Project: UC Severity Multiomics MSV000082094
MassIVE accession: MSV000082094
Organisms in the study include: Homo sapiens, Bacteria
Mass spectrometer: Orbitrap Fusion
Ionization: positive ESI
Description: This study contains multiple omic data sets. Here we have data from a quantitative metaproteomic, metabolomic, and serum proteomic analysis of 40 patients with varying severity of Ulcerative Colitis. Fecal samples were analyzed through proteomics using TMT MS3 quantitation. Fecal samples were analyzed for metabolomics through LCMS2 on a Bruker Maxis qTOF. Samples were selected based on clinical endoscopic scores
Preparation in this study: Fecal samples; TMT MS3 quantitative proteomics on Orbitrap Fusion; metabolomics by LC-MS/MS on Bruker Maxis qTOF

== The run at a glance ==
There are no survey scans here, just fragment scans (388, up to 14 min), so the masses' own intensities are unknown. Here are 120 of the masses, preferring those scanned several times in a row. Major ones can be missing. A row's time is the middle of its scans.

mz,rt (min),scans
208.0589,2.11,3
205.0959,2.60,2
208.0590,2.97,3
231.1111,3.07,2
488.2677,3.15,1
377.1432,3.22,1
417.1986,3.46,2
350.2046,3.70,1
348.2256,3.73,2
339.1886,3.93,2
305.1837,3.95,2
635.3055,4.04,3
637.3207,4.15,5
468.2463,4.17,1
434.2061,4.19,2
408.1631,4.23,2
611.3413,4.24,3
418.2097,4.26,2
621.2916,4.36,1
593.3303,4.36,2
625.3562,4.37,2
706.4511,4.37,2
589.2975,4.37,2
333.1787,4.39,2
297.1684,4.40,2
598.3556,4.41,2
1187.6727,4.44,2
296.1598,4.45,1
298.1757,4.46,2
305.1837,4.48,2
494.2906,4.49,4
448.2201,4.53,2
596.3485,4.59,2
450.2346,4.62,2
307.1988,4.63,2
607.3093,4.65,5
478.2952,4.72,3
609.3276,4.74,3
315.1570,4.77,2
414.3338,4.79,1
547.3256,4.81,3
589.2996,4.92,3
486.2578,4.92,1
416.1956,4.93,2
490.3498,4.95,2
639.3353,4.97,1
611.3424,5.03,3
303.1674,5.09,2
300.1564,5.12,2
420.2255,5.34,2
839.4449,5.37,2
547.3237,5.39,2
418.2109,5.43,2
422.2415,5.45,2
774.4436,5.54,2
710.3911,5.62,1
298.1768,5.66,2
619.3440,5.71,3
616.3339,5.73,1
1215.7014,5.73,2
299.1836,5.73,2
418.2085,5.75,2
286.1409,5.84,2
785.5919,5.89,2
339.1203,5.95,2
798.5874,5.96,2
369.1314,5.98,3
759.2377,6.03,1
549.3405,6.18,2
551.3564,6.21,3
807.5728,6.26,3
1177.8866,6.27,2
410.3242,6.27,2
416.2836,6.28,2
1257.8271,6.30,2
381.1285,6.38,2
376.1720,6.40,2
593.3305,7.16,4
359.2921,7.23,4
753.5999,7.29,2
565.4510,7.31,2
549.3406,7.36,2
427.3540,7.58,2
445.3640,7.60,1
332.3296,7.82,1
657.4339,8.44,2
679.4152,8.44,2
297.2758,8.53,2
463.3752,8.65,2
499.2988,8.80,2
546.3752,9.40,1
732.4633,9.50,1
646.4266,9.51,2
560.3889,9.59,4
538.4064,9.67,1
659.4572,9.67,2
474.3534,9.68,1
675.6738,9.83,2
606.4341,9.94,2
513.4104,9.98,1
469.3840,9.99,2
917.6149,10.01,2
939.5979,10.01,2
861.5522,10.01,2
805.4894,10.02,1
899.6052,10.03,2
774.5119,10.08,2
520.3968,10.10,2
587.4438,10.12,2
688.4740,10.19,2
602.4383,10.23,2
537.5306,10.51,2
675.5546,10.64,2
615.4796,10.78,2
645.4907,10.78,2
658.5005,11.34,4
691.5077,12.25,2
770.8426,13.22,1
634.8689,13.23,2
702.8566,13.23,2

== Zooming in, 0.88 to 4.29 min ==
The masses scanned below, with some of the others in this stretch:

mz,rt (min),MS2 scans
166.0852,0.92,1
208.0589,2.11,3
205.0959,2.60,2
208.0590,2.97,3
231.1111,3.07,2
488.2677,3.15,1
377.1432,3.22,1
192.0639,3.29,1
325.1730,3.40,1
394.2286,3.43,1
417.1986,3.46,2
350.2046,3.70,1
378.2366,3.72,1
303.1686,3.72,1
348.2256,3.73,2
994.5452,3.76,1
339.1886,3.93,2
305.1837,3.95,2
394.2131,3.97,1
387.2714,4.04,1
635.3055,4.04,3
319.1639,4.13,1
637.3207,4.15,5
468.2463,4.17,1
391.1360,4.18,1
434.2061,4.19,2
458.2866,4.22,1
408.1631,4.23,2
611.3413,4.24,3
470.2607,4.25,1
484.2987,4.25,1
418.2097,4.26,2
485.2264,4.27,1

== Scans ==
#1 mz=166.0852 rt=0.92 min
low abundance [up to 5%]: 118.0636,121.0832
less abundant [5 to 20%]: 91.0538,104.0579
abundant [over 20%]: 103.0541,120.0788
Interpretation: Tentatively Phenylalanine, NC(Cc1ccccc1)C(=O)O (C9H11NO2, [M+H]+). Confidence 0.67.
Peak assignments:
- 91.0538 = C7H7+ (C2H5NO2 lost)
- 103.0541 = C8H7+ (CH5NO2 lost)
- 118.0636 = C8H8N+ (CH4O2 lost)
- 120.0788 = C8H10N+ (CH2O2 lost)
Structure candidates for C9H11NO2 [M+H]+, most likely first:
- Phenylalanine, NC(Cc1ccccc1)C(=O)O: 0.67
- none of these: 0.33

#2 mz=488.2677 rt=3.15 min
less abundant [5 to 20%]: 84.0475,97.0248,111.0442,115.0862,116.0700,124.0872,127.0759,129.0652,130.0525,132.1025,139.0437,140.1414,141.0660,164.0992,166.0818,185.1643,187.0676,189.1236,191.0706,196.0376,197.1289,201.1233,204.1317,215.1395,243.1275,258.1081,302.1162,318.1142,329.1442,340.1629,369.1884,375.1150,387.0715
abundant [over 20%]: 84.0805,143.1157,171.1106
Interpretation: Likely formula C21H37N5O8 ([M+H]+, ion C21H38N5O8+). A better scan would help confirm this. Confidence 0.89.
Peak assignments:
- 84.0805 = C5H10N+
- 111.0442 = C6H7O2+
- 115.0862 = C5H11N2O+
- 116.0700 = C5H10NO2+
- 129.0652 = C5H9N2O2+
- 140.1414 = C9H18N+
- 141.0660 = C6H9N2O2+
- 166.0818 = C4H12N3O4+
- 185.1643 = C10H21N2O+
- 189.1236 = C8H17N2O3+
- 201.1233 = C9H17N2O3+
- 204.1317 = C8H18N3O3+
- 243.1275 = C6H19N4O6+
- 329.1442 = C13H21N4O6+ (C8H17NO2 lost)
- 340.1629 = C19H22N3O3+

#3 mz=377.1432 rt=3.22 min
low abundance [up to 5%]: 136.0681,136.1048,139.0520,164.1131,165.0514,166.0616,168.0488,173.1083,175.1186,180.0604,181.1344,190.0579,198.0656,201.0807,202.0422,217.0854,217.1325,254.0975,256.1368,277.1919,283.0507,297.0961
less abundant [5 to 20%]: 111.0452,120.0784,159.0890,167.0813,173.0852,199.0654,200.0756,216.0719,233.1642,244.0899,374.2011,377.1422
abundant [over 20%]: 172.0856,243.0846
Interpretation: Tentatively Riboflavin, Cc1cc2nc3c(=O)[nH]c(=O)nc-3n(CC(O)C(O)C(O)CO)c2cc1C (C17H20N4O6, [M+H]+). Confidence 0.67.
Peak assignments:
- 167.0813 = C8H11N2O2+
- 172.0856 = C10H10N3+
- 198.0656 = C11H8N3O+ (C6H13NO5 lost)
- 233.1642 = C14H21N2O+ (C3N2O5 lost)
- 377.1422 = C17H21N4O6+ (precursor)
Structure candidates for C17H20N4O6 [M+H]+, most likely first:
- Riboflavin, Cc1cc2nc3c(=O)[nH]c(=O)nc-3n(CC(O)C(O)C(O)CO)c2cc1C: 0.67
- Cc1cc2nc(-c3nnco3)c(=O)n(CC(O)C(O)C(O)CO)c2cc1C: 0.10
- Cc1cc2nc3[nH]c(=O)n(CC(O)C(O)C(O)CO)c(=O)c3nc2cc1C: 0.06
- none of these: 0.17

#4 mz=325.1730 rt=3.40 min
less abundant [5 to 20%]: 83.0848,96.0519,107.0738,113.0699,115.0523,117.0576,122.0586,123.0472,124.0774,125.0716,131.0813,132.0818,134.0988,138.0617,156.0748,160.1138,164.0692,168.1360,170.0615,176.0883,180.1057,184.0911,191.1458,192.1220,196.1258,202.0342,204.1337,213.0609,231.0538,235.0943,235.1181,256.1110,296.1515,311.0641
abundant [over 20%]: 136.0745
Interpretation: Small ions: 113.0699 C5H9N2O+, 83.0848 C6H11+.

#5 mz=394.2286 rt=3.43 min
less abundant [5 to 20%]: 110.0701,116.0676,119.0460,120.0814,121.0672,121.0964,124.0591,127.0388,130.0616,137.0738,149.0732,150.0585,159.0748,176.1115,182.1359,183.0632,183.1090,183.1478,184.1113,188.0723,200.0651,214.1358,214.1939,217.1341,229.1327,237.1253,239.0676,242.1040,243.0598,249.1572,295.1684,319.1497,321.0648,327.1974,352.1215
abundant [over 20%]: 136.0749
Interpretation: Tentative composition C20H32N3O5+. Confidence 0.61.
Peak assignments:
- 110.0701 = C5H8N3+
- 121.0964 = C4H13N2O2+
- 124.0591 = C3H10NO4+
- 127.0388 = C6H7O3+
- 136.0749 = C8H10NO+
- 159.0748 = C6H11N2O3+
- 183.0632 = C9H11O4+
- 183.1478 = C10H19N2O+
- 184.1113 = C13H14N+
- 200.0651 = C7H10N3O4+ (C13H22O lost)
- 229.1327 = C14H17N2O+ (C6H15NO4 lost)
- 237.1253 = C17H17O+
- 249.1572 = C14H21N2O2+ (C6H11NO3 lost)
Structure candidates for C20H31N3O5 [M+H]+, most likely first:
- Tyr-Leu-Val, CC(C)CC(NC(=O)C(N)Cc1ccc(O)cc1)C(=O)NC(C(=O)O)C(C)C: 0.08
- Tyr-Val-Ile, CCC(C)C(NC(=O)C(NC(=O)C(N)Cc1ccc(O)cc1)C(C)C)C(=O)O: 0.05
- Tyr-Val-Leu, CC(C)CC(NC(=O)C(NC(=O)C(N)Cc1ccc(O)cc1)C(C)C)C(=O)O: 0.05
- none of these: 0.82

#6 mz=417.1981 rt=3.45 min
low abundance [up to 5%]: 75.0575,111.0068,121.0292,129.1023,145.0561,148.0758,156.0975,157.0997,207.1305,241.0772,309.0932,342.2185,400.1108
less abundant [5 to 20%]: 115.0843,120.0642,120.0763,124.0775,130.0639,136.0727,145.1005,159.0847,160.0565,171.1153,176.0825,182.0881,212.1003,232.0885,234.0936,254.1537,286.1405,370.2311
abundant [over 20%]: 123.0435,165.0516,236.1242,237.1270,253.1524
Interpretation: Likely formula C22H28N2O6 ([M+H]+, ion C22H29N2O6+). Confidence 0.90.
Peak assignments:
- 111.0068 = C5H3O3+
- 120.0642 = C4H10NO3+
- 123.0435 = C7H7O2+
- 129.1023 = C6H13N2O+
- 130.0639 = C9H8N+
- 145.1005 = C11H13+
- 148.0758 = C9H10NO+
- 157.0997 = C12H13+
- 171.1153 = C13H15+
- 253.1524 = C13H21N2O3+ (C9H8O3 lost)
- 286.1405 = C17H20NO3+ (C5H9NO3 lost)
Structure candidates for C22H28N2O6 [M+H]+, most likely first:
- O=C(CCc1ccc(O)c(O)c1)NCCCCNC(=O)CCc1ccc(O)c(O)c1 (in silico): 0.21
- O=C(CCc1ccc(O)cc1O)NCCCCNC(=O)CCc1ccc(O)cc1O: 0.04
- none of these: 0.75

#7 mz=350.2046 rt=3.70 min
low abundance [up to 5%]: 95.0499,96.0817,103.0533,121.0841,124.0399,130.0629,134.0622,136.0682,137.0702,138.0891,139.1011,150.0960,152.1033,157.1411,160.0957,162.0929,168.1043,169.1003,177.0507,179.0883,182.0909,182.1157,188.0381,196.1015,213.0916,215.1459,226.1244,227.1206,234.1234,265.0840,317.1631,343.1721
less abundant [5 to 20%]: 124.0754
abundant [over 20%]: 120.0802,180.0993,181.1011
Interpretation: Tentative composition C18H28N3O4+. Confidence 0.55.
Peak assignments:
- 120.0802 = C8H10N+
- 124.0754 = C7H10NO+
- 180.0993 = C10H14NO2+ (C8H14N2O2 lost)

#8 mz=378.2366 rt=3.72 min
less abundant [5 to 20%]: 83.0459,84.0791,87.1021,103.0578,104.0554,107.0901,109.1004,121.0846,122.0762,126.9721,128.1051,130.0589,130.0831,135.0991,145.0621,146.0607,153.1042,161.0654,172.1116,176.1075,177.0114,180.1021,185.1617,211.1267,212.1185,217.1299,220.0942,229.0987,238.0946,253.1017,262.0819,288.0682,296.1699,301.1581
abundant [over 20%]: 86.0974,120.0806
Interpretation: Likely formula C20H31N3O4 ([M+H]+, ion C20H32N3O4+). A better scan would help confirm this. Confidence 0.75.
Peak assignments:
- 84.0791 = C5H10N+
- 109.1004 = C8H13+
- 120.0806 = C8H10N+
- 128.1051 = C7H14NO+
- 172.1116 = C12H14N+
- 180.1021 = C10H14NO2+ (C10H18N2O2 lost)
- 220.0942 = C12H14NO3+ (C8H18N2O lost)
Structure candidates for C20H31N3O4 [M+H]+, most likely first:
- Leu-Val-Phe, CC(C)CC(N)C(=O)NC(C(=O)NC(Cc1ccccc1)C(=O)O)C(C)C: 0.14
- Phe-Val-Ile, CCC(C)C(NC(=O)C(NC(=O)C(N)Cc1ccccc1)C(C)C)C(=O)O: 0.04
- Phe-Leu-Val, CC(C)CC(NC(=O)C(N)Cc1ccccc1)C(=O)NC(C(=O)O)C(C)C: 0.04
- Phe-Ile-Val, CCC(C)C(NC(=O)C(N)Cc1ccccc1)C(=O)NC(C(=O)O)C(C)C: 0.03
- none of these: 0.75

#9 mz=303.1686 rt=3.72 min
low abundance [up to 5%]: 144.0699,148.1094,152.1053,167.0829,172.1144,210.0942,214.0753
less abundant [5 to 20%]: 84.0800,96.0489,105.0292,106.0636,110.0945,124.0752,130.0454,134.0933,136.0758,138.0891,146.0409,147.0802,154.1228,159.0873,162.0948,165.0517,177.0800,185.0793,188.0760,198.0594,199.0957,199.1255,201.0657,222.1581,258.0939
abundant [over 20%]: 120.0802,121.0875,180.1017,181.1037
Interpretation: Likely formula C17H22N2O3 ([M+H]+, ion C17H23N2O3+). Confidence 0.84.
Peak assignments:
- 84.0800 = C5H10N+
- 105.0292 = C2H5N2O3+ (C15H18 lost)
- 106.0636 = C7H8N+ (C10H15NO3 lost)
- 110.0945 = C7H12N+ (C10H11NO3 lost)
- 120.0802 = C8H10N+ (C9H13NO3 lost)
- 124.0752 = C7H10NO+ (C10H13NO2 lost)
- 136.0758 = C8H10NO+ (C9H13NO2 lost)
- 147.0802 = C10H11O+ (C7H12N2O2 lost)
- 152.1053 = C9H14NO+ (C8H9NO2 lost)
- 154.1228 = C9H16NO+ (C8H7NO2 lost)
- 180.1017 = C10H14NO2+ (C7H9NO lost)
- 201.0657 = C11H9N2O2+ (C6H14O lost)

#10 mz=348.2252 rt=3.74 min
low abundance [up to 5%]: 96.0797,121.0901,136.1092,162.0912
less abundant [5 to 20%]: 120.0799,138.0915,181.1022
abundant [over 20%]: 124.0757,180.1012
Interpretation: Small ions: 138.0915 C8H12NO+, 124.0757 C7H10NO+, 120.0799 C8H10N+.

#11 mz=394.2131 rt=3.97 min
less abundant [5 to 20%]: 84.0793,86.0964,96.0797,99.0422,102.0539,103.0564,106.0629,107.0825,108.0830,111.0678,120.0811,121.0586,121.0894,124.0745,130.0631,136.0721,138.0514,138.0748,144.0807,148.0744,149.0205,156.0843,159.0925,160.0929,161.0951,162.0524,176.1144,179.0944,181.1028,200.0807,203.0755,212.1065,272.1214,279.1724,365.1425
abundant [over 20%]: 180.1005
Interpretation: Small ions: 144.0807 C10H10N+, 120.0811 C8H10N+, 102.0539 C4H8NO2+, 86.0964 C5H12N+, 84.0793 C5H10N+. Commonly read as 120.0811 (phenylalanine immonium), though other structures fit.

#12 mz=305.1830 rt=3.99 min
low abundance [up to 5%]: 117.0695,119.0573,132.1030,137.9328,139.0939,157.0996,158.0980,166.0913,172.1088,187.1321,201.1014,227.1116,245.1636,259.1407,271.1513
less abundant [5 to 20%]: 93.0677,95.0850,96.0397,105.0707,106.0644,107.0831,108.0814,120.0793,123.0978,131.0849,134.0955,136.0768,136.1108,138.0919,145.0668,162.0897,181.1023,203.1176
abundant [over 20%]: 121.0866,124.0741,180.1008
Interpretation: Tentative composition C17H25N2O3+. Confidence 0.66.
Peak assignments:
- 95.0850 = C7H11+
- 106.0644 = C7H8N+ (C10H17NO3 lost)
- 117.0695 = C9H9+ (C8H16N2O3 lost)
- 120.0793 = C8H10N+ (C9H15NO3 lost)
- 124.0741 = C7H10NO+ (C10H15NO2 lost)
- 131.0849 = C10H11+ (C7H14N2O3 lost)
- 134.0955 = C9H12N+ (C8H13NO3 lost)
- 136.1108 = C9H14N+ (C8H11NO3 lost)
- 157.0996 = C12H13+ (C5H12N2O3 lost)
- 162.0897 = C10H12NO+ (C7H13NO2 lost)
- 180.1008 = C10H14NO2+ (C7H11NO lost)
- 187.1321 = C10H19O3+ (C7H6N2 lost)
- 201.1014 = C12H13N2O+ (C5H12O2 lost)
- 203.1176 = C12H15N2O+ (C5H10O2 lost)
- 245.1636 = C15H21N2O+ (C2H4O2 lost)
- 259.1407 = C15H19N2O2+ (C2H6O lost)

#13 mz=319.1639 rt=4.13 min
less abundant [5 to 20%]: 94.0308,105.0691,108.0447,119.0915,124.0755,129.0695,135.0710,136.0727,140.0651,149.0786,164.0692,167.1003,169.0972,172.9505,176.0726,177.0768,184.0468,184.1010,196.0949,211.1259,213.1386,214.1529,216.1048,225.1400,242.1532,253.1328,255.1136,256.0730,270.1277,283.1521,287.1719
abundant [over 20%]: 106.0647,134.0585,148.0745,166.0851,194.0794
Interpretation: Likely formula C17H22N2O4 ([M+H]+, ion C17H23N2O4+). A better scan would help confirm this. Confidence 0.79.
Peak assignments:
- 105.0691 = C8H9+
- 106.0647 = C7H8N+
- 108.0447 = C6H6NO+
- 124.0755 = C7H10NO+ (C10H13NO3 lost)
- 129.0695 = C10H9+ (C7H14N2O4 lost)
- 134.0585 = C8H8NO+ (C9H15NO3 lost)
- 148.0745 = C9H10NO+ (C8H13NO3 lost)
- 164.0692 = C9H10NO2+ (C8H13NO2 lost)
- 166.0851 = C9H12NO2+ (C8H11NO2 lost)
- 167.1003 = C5H15N2O4+ (C12H8 lost)
- 169.0972 = C8H13N2O2+ (C9H10O2 lost)
- 194.0794 = C10H12NO3+ (C7H11NO lost)
- 196.0949 = C10H14NO3+ (C7H9NO lost)
- 213.1386 = C14H17N2+ (C3H6O4 lost)
- 242.1532 = C16H20NO+ (CH3NO3 lost)
- 253.1328 = C16H17N2O+

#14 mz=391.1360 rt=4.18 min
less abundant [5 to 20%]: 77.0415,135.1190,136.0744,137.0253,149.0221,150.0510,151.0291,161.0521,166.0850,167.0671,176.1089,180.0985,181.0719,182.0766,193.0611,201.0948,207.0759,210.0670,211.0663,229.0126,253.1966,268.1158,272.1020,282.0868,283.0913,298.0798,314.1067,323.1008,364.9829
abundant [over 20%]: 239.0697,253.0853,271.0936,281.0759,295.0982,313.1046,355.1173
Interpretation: Likely formula C20H22O8 ([M+H]+, ion C20H23O8+). Confidence 0.73.
Peak assignments:
- 149.0221 = C8H5O3+
- 239.0697 = C15H11O3+ (C5H12O5 lost)
- 253.0853 = C16H13O3+ (C4H10O5 lost)
- 271.0936 = C16H15O4+ (C4H8O4 lost)
- 313.1046 = C18H17O5+ (C2H6O3 lost)
- 355.1173 = C20H19O6+ (2 H2O lost)
Structure candidates, most likely first:
- COc1ccc(-c2c(C(=O)O)cc(OC)c(OC)c2OC)c(CCC(=O)O)c1 as [M+H]+: 0.05
- COc1ccc(-c2c(CCC(=O)O)cc(OC)c(OC)c2OC)c(C(=O)O)c1 as [M+H]+: 0.05
- Torachrysone 8-O-Glucoside, COc1cc(OC2OC(CO)C(O)C(O)C2O)c2c(O)c(C(C)=O)c(C)cc2c1 as [M+H-H2O]+: 0.03
- none of these: 0.87

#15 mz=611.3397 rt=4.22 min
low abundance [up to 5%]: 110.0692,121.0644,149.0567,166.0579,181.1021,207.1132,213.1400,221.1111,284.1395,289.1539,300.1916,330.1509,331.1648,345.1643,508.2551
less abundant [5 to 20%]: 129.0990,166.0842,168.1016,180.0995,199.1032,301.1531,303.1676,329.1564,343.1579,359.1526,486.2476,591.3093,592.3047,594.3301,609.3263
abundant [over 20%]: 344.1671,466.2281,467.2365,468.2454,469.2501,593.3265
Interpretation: Likely formula C33H46N4O7 ([M+H]+, ion C33H47N4O7+). Confidence 0.84. Likely class: Tetrapyrroles and derivatives.
Peak assignments:
- 121.0644 = C8H9O+
- 168.1016 = C9H14NO2+
- 199.1032 = C4H15N4O5+
- 221.1111 = C8H17N2O5+
- 289.1539 = C16H21N2O3+
- 301.1531 = C17H21N2O3+
- 303.1676 = C17H23N2O3+
- 343.1579 = C14H23N4O6+
- 344.1671 = C16H26NO7+
- 359.1526 = C14H23N4O7+
- 466.2281 = C26H32N3O5+ (C7H15NO2 lost)
- 467.2365 = C28H35O6+ (C5H12N4O lost)
- 468.2454 = C26H34N3O5+ (C7H13NO2 lost)
- 486.2476 = C27H36NO7+ (C6H11N3 lost)
- 508.2551 = C32H34N3O3+
- 593.3265 = C33H45N4O6+ (H2O lost)
Structure candidates for C33H46N4O7 [M+H]+, most likely first:
- CCC1C(C=C2NC(Cc3[nH]c(CC4NC(=O)C(C(C)O)=C4C)c(C)c3CCC(=O)O)=C(CCC(=O)O)C2C)NC(=O)C1C: 0.15
- CC=C1C(O)NC(Cc2[nH]c(C=c3[nH]c(=C(O)C4NC(=O)C(C)C4CC)c(C)c3CCC(=O)O)c(CCC(=O)O)c2C)C1C: 0.10
- CCC1=C(C)C(Cc2[nH]c(Cc3[nH]c(CC4NC(O)C(C)C4CC)c(C)c3CCC(=O)O)c(CCC(=O)O)c2CO)=NC1=O: 0.03
- none of these: 0.72

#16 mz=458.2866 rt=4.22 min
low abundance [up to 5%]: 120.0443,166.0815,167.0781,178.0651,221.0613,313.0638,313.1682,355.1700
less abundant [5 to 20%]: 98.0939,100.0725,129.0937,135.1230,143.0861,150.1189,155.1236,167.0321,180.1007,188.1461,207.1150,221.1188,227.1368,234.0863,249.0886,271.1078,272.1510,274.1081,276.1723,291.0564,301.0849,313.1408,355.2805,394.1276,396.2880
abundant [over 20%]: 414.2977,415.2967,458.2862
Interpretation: Tentative composition C27H40NO5+. Confidence 0.50.
Peak assignments:
- 120.0443 = C7H6NO+
- 167.0321 = C8H7O4+
- 178.0651 = C13H8N+
- 180.1007 = C10H14NO2+
- 207.1150 = C16H15+
- 249.0886 = C17H13O2+
- 313.1408 = C19H21O4+ (C8H19NO lost)
- 396.2880 = C26H38NO2+ (CH2O3 lost)
- 414.2977 = C26H40NO3+ (CO2 lost)
- 458.2862 = C27H40NO5+ (precursor)

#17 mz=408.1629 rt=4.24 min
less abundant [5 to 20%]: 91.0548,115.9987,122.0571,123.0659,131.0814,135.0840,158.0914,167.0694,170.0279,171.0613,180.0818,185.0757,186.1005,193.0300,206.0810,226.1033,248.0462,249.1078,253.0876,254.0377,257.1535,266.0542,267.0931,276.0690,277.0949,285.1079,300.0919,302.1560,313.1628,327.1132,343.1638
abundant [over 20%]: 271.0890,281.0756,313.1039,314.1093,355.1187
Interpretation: Appears at about the same time as scan 14, and the two masses fit one molecule, C20H22O8, as [M+H]+ there and [M+NH4]+ here. So this ion is probably C20H26NO8+.

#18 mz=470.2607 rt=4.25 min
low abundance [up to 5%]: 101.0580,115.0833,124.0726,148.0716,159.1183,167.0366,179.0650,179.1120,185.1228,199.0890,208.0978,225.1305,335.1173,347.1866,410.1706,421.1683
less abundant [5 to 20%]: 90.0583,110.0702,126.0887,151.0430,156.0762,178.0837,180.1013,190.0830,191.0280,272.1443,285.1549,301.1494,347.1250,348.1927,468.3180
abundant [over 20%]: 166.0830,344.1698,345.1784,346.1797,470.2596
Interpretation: Tentative composition C26H36N3O5+. A better scan would help confirm this. Confidence 0.69.
Peak assignments:
- 110.0702 = C5H8N3+
- 148.0716 = C4H10N3O3+
- 156.0762 = C6H10N3O2+
- 178.0837 = C10H12NO2+
- 179.0650 = C5H11N2O5+
- 180.1013 = C10H14NO2+
- 345.1784 = C19H25N2O4+ (C7H11NO lost)
- 348.1927 = C23H26NO2+ (C3H10N2O3 lost)
- 470.2596 = C26H36N3O5+ (precursor)

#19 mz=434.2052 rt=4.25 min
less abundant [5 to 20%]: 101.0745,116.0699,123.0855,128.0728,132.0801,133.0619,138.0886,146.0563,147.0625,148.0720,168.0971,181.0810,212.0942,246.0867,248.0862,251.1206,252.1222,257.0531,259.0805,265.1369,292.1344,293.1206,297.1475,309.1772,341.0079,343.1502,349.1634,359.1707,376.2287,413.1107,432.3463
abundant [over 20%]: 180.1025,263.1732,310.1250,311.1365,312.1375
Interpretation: Small ions: 132.0801 C9H10N+, 116.0699 C5H10NO2+.

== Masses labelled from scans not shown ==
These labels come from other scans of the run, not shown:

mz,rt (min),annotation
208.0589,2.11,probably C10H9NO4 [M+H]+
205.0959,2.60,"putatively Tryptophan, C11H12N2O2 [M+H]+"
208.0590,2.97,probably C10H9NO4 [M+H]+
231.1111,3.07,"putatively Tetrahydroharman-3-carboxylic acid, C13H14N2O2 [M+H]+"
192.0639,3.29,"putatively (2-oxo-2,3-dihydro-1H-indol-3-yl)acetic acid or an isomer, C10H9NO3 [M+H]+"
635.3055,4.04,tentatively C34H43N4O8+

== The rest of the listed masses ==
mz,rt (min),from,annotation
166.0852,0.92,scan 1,"tentatively Phenylalanine, C9H11NO2 [M+H]+"
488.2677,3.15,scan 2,probably C21H37N5O8 [M+H]+
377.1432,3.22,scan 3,"tentatively Riboflavin, C17H20N4O6 [M+H]+"
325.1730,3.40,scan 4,not assigned
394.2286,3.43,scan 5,tentatively C20H32N3O5+
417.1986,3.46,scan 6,probably C22H28N2O6 [M+H]+
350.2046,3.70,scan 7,tentatively C18H28N3O4+
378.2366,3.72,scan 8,probably C20H31N3O4 [M+H]+
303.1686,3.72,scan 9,probably C17H22N2O3 [M+H]+
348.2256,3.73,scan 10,not assigned
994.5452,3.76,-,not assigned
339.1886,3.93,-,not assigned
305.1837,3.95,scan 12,tentatively C17H25N2O3+
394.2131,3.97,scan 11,not assigned
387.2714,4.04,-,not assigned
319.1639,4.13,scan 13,probably C17H22N2O4 [M+H]+
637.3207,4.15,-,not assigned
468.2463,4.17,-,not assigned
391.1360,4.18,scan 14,probably C20H22O8 [M+H]+
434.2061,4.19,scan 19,not assigned
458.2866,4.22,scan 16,tentatively C27H40NO5+
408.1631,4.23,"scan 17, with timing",probably [M+NH4]+ of the molecule that gives 391.1360 (C20H22O8)
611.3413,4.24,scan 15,probably C33H46N4O7 [M+H]+
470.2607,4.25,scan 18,tentatively C26H36N3O5+
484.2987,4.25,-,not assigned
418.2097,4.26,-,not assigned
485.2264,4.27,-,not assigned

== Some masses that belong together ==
- At 4.18 min, 2 masses probably come from one molecule, C20H22O8: 391.1360 [M+H]+ and 408.1631 [M+NH4]+.